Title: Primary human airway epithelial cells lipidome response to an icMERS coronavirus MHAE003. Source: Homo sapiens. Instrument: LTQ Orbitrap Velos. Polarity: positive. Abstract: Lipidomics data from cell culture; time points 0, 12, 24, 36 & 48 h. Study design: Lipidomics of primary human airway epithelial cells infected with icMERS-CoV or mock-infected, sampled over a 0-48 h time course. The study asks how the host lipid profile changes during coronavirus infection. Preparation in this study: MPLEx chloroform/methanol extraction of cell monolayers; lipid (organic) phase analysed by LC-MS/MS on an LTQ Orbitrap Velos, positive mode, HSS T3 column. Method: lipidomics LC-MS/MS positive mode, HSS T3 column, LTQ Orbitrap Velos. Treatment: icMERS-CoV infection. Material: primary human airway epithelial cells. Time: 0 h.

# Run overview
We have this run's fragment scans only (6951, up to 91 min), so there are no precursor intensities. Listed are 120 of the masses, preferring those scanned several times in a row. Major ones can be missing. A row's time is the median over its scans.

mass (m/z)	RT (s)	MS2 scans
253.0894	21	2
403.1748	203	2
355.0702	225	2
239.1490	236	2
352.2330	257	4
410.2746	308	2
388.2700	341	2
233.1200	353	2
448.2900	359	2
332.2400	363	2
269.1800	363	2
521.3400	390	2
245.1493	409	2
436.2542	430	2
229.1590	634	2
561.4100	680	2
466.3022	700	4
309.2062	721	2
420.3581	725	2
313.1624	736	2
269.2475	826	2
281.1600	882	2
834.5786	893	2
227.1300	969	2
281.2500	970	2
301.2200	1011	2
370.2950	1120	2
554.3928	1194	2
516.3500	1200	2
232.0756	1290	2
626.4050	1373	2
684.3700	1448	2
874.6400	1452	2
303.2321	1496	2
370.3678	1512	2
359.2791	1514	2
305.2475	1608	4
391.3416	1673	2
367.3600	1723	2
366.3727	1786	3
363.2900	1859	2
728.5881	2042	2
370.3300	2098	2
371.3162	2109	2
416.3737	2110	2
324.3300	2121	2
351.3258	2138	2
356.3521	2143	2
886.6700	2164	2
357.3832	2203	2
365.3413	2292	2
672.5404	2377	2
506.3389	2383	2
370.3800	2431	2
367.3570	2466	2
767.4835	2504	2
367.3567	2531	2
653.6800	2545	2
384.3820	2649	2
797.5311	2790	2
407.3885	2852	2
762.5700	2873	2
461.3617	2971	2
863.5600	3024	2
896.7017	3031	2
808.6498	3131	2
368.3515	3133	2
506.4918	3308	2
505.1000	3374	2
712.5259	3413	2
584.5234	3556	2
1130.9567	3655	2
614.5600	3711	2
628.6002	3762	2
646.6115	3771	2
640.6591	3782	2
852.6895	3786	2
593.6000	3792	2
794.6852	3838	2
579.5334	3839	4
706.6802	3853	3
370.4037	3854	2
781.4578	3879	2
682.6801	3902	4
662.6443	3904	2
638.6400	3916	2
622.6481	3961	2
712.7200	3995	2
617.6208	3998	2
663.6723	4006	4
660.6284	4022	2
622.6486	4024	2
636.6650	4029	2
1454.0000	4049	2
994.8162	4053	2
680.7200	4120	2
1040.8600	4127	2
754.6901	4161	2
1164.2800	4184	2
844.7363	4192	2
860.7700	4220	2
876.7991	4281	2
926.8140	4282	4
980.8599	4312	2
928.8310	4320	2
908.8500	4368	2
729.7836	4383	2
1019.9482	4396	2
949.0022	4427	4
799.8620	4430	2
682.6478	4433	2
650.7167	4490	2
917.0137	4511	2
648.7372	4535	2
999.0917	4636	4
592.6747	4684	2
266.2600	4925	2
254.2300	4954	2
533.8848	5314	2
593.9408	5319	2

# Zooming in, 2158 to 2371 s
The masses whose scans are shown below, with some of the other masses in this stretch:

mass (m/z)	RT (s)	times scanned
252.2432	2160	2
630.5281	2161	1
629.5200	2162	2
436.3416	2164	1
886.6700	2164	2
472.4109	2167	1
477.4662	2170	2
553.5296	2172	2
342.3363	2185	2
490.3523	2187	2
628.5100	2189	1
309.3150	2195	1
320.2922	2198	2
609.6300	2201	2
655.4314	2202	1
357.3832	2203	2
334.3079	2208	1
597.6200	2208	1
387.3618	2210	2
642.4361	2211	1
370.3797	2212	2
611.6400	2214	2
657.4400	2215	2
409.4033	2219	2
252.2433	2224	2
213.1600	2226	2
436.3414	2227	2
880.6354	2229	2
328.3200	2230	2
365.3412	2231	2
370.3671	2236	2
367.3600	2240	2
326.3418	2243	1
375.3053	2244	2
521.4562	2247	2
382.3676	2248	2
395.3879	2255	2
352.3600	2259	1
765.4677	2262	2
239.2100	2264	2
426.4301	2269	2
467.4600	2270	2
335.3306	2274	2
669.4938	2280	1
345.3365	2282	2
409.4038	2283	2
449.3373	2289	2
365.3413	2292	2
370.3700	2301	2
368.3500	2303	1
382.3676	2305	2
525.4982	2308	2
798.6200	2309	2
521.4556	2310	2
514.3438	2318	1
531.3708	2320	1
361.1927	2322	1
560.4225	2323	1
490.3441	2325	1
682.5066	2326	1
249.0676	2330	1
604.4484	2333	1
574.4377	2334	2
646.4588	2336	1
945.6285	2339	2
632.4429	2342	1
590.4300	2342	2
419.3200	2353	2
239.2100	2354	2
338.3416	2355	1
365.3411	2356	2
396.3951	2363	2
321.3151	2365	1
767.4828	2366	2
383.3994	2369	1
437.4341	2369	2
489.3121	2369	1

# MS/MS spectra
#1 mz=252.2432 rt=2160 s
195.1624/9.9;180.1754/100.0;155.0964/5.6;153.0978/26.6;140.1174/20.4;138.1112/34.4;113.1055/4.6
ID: Likely formula C15H29N3 ([M+H]+, ion C15H30N3+). A better scan would help confirm this. (p = 0.70).
Assigned peaks: 180.1754: C12H22N+ loss of C3H8N2 | 140.1174: C7H14N3+

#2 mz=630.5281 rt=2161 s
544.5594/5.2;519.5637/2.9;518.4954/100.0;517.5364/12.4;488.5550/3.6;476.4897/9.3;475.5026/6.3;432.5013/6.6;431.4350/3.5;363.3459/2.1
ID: Likely inorganic or metal-containing ion. A better scan would help confirm this. (p = 0.76)

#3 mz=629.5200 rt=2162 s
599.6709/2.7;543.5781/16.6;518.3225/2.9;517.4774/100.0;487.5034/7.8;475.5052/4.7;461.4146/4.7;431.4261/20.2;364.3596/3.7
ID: Likely inorganic or metal-containing ion. A better scan would help confirm this. (p = 0.78)

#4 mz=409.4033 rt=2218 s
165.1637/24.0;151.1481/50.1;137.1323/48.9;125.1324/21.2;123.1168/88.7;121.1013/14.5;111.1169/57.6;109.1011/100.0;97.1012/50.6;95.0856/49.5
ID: Likely formula C27H52O2 ([M+H]+, ion C27H53O2+). (p = 0.94).
Assigned peaks: 165.1637: C12H21+ | 151.1481: C11H19+ | 137.1323: C10H17+ | 125.1324: C9H17+ | 123.1168: C9H15+ | 121.1013: C9H13+ | 111.1169: C8H15+ | 109.1011: C8H13+ | 97.1012: C7H13+ | 95.0856: C7H11+

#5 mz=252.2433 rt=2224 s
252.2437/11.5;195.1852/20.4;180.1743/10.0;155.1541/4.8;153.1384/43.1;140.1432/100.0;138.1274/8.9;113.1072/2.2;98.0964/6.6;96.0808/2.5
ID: Likely formula C15H29N3 ([M+H]+, ion C15H30N3+). (p = 0.98).
Assigned peaks: 252.2437: precursor | 195.1852: C12H23N2+ loss of C3H7N | 180.1743: C12H22N+ loss of C3H8N2 | 155.1541: C9H19N2+ loss of C6H11N | 153.1384: C9H17N2+ loss of C6H13N | 140.1432: C9H18N+ | 138.1274: C9H16N+ | 98.0964: C6H12N+

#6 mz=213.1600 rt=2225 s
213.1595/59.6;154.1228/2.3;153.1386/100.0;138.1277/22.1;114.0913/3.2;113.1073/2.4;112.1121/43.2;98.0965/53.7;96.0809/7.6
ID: Likely formula C11H20N2O2 ([M+H]+, ion C11H21N2O2+). (p = 0.90).
Assigned peaks: 213.1595: precursor | 153.1386: C9H17N2+ loss of C2H4O2 | 138.1277: C9H16N+ loss of C2H5NO2 | 112.1121: C7H14N+ | 98.0965: C6H12N+ | 96.0809: C6H10N+

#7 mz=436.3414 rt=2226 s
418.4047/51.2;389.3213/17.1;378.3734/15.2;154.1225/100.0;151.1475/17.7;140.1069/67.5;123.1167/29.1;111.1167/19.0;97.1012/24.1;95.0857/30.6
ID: Ion formula C26H46NO4+; adduct and structure open. (p = 0.96).
Assigned peaks: 154.1225: C9H16NO+ | 151.1475: C11H19+ | 140.1069: C8H14NO+ | 123.1167: C9H15+ | 111.1167: C8H15+ | 97.1012: C7H13+ | 95.0857: C7H11+

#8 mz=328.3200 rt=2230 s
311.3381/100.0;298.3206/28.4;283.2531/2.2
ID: Ion formula C20H42NO2+; adduct and structure open. A better scan would help confirm this. Some main peaks are unassigned, so the spectrum may be mixed.

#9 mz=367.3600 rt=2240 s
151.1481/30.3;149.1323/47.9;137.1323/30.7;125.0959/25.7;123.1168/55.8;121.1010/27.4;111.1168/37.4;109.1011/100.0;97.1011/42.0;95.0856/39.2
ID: Likely formula C24H46O2 ([M+H]+, ion C24H47O2+). (p = 0.94).
Assigned peaks: 151.1481: C11H19+ | 149.1323: C11H17+ | 137.1323: C10H17+ | 125.0959: C8H13O+ | 123.1168: C9H15+ | 121.1010: C9H13+ | 111.1168: C8H15+ | 109.1011: C8H13+ | 97.1011: C7H13+ | 95.0856: C7H11+

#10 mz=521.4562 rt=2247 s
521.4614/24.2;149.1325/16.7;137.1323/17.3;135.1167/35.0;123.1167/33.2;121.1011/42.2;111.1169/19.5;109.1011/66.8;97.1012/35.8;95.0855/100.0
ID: Likely formula C33H62O5 ([M+H-H2O]+, ion C33H61O4+). (p = 0.95). Likely class: Glycerolipids.
Assigned peaks: 521.4614: precursor | 149.1325: C11H17+ | 137.1323: C10H17+ | 135.1167: C10H15+ | 123.1167: C9H15+ | 121.1011: C9H13+ | 111.1169: C8H15+ | 109.1011: C8H13+ | 97.1012: C7H13+ | 95.0855: C7H11+

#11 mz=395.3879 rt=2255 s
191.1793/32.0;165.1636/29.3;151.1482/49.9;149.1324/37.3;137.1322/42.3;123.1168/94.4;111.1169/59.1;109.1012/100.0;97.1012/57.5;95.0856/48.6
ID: Likely formula C26H50O2 ([M+H]+, ion C26H51O2+). (p = 0.81).
Assigned peaks: 191.1793: C14H23+ | 165.1636: C12H21+ | 151.1482: C11H19+ | 149.1324: C11H17+ | 137.1322: C10H17+ | 123.1168: C9H15+ | 111.1169: C8H15+ | 109.1012: C8H13+ | 97.1012: C7H13+ | 95.0856: C7H11+

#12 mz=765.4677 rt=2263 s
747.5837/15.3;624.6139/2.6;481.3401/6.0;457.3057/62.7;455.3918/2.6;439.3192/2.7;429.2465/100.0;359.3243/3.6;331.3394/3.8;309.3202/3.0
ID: Ion formula C40H71NaO10P+; adduct and structure open. A better scan would help confirm this.

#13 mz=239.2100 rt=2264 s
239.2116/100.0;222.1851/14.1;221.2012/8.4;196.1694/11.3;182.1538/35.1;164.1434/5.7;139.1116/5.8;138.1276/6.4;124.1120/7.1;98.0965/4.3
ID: Ion formula C14H27N2O+; adduct and structure open. (p = 0.95).
Assigned peaks: 239.2116: precursor | 222.1851: C14H24NO+ loss of NH3 | 221.2012: C14H25N2+ loss of H2O | 196.1694: C12H22NO+ loss of C2H5N | 182.1538: C11H20NO+ loss of C3H7N | 164.1434: C11H18N+ loss of C3H9NO | 139.1116: C9H15O+ | 138.1276: C9H16N+ | 124.1120: C8H14N+ | 98.0965: C6H12N+

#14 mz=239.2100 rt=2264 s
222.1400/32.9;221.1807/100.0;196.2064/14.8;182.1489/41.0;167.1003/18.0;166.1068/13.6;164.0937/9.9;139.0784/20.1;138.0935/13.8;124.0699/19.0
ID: Ion formula C14H27N2O+; adduct and structure open. A better scan would help confirm this. Some main peaks are unassigned, so the spectrum may be mixed.

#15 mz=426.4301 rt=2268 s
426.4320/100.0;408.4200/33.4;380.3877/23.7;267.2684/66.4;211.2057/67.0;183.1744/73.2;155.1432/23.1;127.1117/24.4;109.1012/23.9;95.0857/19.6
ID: Ion formula C27H56NO2+; adduct and structure open. (p = 0.97).
Assigned peaks: 426.4320: precursor | 408.4200: C27H54NO+ loss of H2O | 380.3877: C25H50NO+ loss of C2H6O | 267.2684: C18H35O+ | 211.2057: C14H27O+ | 183.1744: C12H23O+ | 155.1432: C10H19O+ | 127.1117: C8H15O+ | 109.1012: C8H13+ | 95.0857: C7H11+

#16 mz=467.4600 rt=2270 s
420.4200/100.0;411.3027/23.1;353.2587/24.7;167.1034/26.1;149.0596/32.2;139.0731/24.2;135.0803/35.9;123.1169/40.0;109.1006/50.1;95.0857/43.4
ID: Best ion formula, uncertain: C29H59N2O2+. This ion alone may not settle the call. (p = 0.60).
Assigned peaks: 420.4200: C28H54NO+ loss of CH5NO | 135.0803: C9H11O+ | 123.1169: C9H15+ | 109.1006: C8H13+ | 95.0857: C7H11+

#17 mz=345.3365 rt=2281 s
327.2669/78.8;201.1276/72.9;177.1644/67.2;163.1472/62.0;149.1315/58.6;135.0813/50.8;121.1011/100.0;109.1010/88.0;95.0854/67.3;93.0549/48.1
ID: Best ion formula, uncertain: C21H45O3+. A better scan would help confirm this. (p = 0.73).
Assigned peaks: 177.1644: C13H21+ | 163.1472: C12H19+ | 149.1315: C11H17+ | 121.1011: C9H13+ | 109.1010: C8H13+ | 95.0854: C7H11+ | 93.0549: C3H9O3+

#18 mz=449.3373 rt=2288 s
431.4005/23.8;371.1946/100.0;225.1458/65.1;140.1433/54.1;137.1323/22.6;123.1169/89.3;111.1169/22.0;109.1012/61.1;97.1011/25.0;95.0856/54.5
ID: Small ions: 140.1433 C9H18N+, 137.1323 C10H17+, 123.1169 C9H15+, 111.1169 C8H15+, 109.1012 C8H13+, 97.1011 C7H13+, 95.0856 C7H11+.

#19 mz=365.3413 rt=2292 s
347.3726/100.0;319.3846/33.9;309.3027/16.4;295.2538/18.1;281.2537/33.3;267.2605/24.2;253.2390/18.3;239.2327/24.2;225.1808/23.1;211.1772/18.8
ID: Ion formula C24H45O2+; adduct and structure open. A better scan would help confirm this. Some main peaks are unassigned, so the spectrum may be mixed.

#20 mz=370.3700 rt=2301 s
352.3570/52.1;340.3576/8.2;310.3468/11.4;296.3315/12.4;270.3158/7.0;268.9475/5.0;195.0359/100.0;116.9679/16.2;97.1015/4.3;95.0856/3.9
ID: Best ion formula, uncertain: C23H48NO2+. A better scan would help confirm this.

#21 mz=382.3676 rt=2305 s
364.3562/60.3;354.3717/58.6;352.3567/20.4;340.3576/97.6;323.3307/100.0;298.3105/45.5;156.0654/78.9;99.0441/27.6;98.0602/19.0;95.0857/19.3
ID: Best ion formula, uncertain: C24H48NO2+. A better scan would help confirm this. (p = 0.81).
Assigned peaks: 364.3562: C24H46NO+ loss of H2O | 354.3717: C23H48NO+ loss of CO | 352.3567: C23H46NO+ loss of CH2O | 340.3576: C22H46NO+ loss of C2H2O | 323.3307: C22H43O+ loss of C2H5NO | 298.3105: C19H40NO+ loss of C5H8O | 99.0441: C5H7O2+ | 98.0602: C5H8NO+ | 95.0857: C7H11+

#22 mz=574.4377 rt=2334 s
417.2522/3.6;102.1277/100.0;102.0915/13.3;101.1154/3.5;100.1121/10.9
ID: Small ions: 102.1277 C6H16N+, 100.1121 C6H14N+.

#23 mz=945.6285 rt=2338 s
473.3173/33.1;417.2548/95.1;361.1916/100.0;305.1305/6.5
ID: Best ion formula, uncertain: C58H91O6P2+. (p = 0.65). Likely class: Benzene and substituted derivatives.
Possible structures for C29H45O3P [2M+H]+ (probability): 0.29 bis(2,4-ditert-butylphenyl) methyl phosphite, COP(Oc1ccc(C(C)(C)C)cc1C(C)(C)C)Oc1ccc(C(C)(C)C)cc1C(C)(C)C | 0.11 CC(C)(C)c1ccc(OP(C)(=O)Oc2ccc(C(C)(C)C)cc2C(C)(C)C)c(C(C)(C)C)c1 | 0.60 none of these

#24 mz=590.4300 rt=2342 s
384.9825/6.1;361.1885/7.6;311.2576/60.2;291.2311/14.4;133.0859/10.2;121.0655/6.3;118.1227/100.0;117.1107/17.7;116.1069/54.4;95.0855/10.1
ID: Small ions: 121.0655 C8H9O+, 118.1227 C6H16NO+, 95.0855 C7H11+.

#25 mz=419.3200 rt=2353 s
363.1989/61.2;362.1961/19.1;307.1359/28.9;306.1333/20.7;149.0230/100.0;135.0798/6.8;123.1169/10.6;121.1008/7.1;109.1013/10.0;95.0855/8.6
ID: Small ions: 123.1169 C9H15+, 121.1008 C9H13+, 109.1013 C8H13+, 95.0855 C7H11+.

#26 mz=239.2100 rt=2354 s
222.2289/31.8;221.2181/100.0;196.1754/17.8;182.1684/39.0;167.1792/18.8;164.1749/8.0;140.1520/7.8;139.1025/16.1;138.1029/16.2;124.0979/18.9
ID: Ion formula C14H27N2O+; adduct and structure open. A better scan would help confirm this. Some main peaks are unassigned, so the spectrum may be mixed.

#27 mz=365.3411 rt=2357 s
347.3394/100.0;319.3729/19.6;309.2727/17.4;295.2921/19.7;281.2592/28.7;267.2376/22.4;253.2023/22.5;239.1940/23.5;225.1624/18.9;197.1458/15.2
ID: Ion formula C24H45O2+; adduct and structure open. A better scan would help confirm this. Some main peaks are unassigned, so the spectrum may be mixed.

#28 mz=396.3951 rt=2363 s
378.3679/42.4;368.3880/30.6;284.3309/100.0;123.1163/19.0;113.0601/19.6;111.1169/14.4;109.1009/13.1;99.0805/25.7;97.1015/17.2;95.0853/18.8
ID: Small ions: 123.1163 C9H15+, 113.0601 C6H9O2+, 111.1169 C8H15+, 109.1009 C8H13+, 97.1015 C7H13+, 95.0853 C7H11+.

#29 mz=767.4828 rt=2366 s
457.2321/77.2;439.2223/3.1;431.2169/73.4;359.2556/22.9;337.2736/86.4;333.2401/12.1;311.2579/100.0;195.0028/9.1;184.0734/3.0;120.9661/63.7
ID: Best ion formula, uncertain: C40H73NaO10P+.
Assigned peaks: 337.2736: C21H37O3+ | 311.2579: C19H35O3+ | 195.0028: C3H9NaO6P+

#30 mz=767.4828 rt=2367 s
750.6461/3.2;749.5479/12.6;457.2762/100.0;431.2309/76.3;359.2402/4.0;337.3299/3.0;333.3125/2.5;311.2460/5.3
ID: Best ion formula, uncertain: C40H73NaO10P+. A better scan would help confirm this.

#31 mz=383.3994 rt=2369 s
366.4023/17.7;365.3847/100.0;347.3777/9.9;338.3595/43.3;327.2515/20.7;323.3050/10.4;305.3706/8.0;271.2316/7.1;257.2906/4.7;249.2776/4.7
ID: Best ion formula, uncertain: C24H51N2O+.

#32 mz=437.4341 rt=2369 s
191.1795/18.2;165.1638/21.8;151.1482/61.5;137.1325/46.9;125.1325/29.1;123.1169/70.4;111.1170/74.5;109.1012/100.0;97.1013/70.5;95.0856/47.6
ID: Likely formula C29H56O2 ([M+H]+, ion C29H57O2+). (p = 0.86).
Assigned peaks: 191.1795: C14H23+ | 165.1638: C12H21+ | 151.1482: C11H19+ | 137.1325: C10H17+ | 125.1325: C9H17+ | 123.1169: C9H15+ | 111.1170: C8H15+ | 109.1012: C8H13+ | 97.1013: C7H13+ | 95.0856: C7H11+

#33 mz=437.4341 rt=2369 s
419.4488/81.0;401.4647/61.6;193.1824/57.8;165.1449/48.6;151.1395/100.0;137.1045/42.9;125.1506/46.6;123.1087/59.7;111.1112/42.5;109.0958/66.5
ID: Ion formula C29H57O2+; adduct and structure open. A better scan would help confirm this. Some main peaks are unassigned, so the spectrum may be mixed.

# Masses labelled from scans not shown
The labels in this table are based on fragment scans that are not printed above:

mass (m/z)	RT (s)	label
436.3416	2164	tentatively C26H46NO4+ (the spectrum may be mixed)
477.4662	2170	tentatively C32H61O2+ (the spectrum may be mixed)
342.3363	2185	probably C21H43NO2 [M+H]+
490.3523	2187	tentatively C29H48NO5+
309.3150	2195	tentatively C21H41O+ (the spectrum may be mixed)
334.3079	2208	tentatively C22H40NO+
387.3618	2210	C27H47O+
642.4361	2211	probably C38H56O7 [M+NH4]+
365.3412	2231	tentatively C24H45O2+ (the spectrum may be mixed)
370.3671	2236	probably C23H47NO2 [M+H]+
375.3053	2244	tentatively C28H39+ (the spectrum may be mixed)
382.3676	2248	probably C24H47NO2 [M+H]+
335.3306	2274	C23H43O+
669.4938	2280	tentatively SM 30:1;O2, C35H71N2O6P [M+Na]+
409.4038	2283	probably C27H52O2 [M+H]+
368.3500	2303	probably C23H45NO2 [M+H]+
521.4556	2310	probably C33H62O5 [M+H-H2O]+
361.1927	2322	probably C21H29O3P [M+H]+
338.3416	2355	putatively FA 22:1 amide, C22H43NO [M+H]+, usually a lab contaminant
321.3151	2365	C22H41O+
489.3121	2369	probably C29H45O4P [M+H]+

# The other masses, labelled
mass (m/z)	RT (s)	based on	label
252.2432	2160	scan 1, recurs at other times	probably C15H29N3 [M+H]+ (perhaps background, or a peak's tail)
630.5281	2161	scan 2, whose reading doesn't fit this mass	unlabelled
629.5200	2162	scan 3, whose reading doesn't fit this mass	unlabelled
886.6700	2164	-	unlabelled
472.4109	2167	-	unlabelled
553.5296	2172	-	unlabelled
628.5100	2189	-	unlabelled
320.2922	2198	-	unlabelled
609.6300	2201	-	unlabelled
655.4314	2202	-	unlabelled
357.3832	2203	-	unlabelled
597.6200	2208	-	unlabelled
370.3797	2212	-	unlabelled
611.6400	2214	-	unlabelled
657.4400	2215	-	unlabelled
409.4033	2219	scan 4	probably C27H52O2 [M+H]+
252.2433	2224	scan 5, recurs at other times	probably C15H29N3 [M+H]+ (perhaps background, or a peak's tail)
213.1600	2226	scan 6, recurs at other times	probably C11H20N2O2 [M+H]+ (perhaps background, or a peak's tail)
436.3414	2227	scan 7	C26H46NO4+
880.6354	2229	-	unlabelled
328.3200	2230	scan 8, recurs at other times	probably C20H42NO2+ (the spectrum may be mixed) (perhaps background, or a peak's tail)
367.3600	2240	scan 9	probably C24H46O2 [M+H]+
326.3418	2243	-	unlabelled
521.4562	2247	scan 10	probably C33H62O5 [M+H-H2O]+
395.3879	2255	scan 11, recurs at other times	probably C26H50O2 [M+H]+ (perhaps background, or a peak's tail)
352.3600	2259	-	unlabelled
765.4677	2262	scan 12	probably C40H71NaO10P+
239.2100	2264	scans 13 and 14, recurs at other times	C14H27N2O+ (perhaps background, or a peak's tail)
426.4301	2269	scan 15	C27H56NO2+
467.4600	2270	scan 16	tentatively C29H59N2O2+
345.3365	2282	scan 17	tentatively C21H45O3+
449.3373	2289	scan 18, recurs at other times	unlabelled (perhaps background, or a peak's tail)
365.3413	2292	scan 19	probably C24H45O2+ (the spectrum may be mixed)
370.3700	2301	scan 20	tentatively C23H48NO2+
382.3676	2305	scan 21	tentatively C24H48NO2+
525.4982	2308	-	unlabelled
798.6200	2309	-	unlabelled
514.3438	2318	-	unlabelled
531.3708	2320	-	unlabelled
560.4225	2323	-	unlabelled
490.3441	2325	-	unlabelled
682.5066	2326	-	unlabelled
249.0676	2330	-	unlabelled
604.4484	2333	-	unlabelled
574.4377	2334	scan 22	unlabelled
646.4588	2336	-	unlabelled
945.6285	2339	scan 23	tentatively C58H91O6P2+
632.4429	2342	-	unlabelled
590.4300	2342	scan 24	unlabelled
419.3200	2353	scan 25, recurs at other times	unlabelled (perhaps background, or a peak's tail)
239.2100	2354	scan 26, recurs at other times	probably C14H27N2O+ (the spectrum may be mixed) (perhaps background, or a peak's tail)
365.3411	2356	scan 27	probably C24H45O2+ (the spectrum may be mixed)
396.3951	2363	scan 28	unlabelled
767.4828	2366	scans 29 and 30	tentatively C40H73NaO10P+
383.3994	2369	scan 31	tentatively C24H51N2O+
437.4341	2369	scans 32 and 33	probably C29H56O2 [M+H]+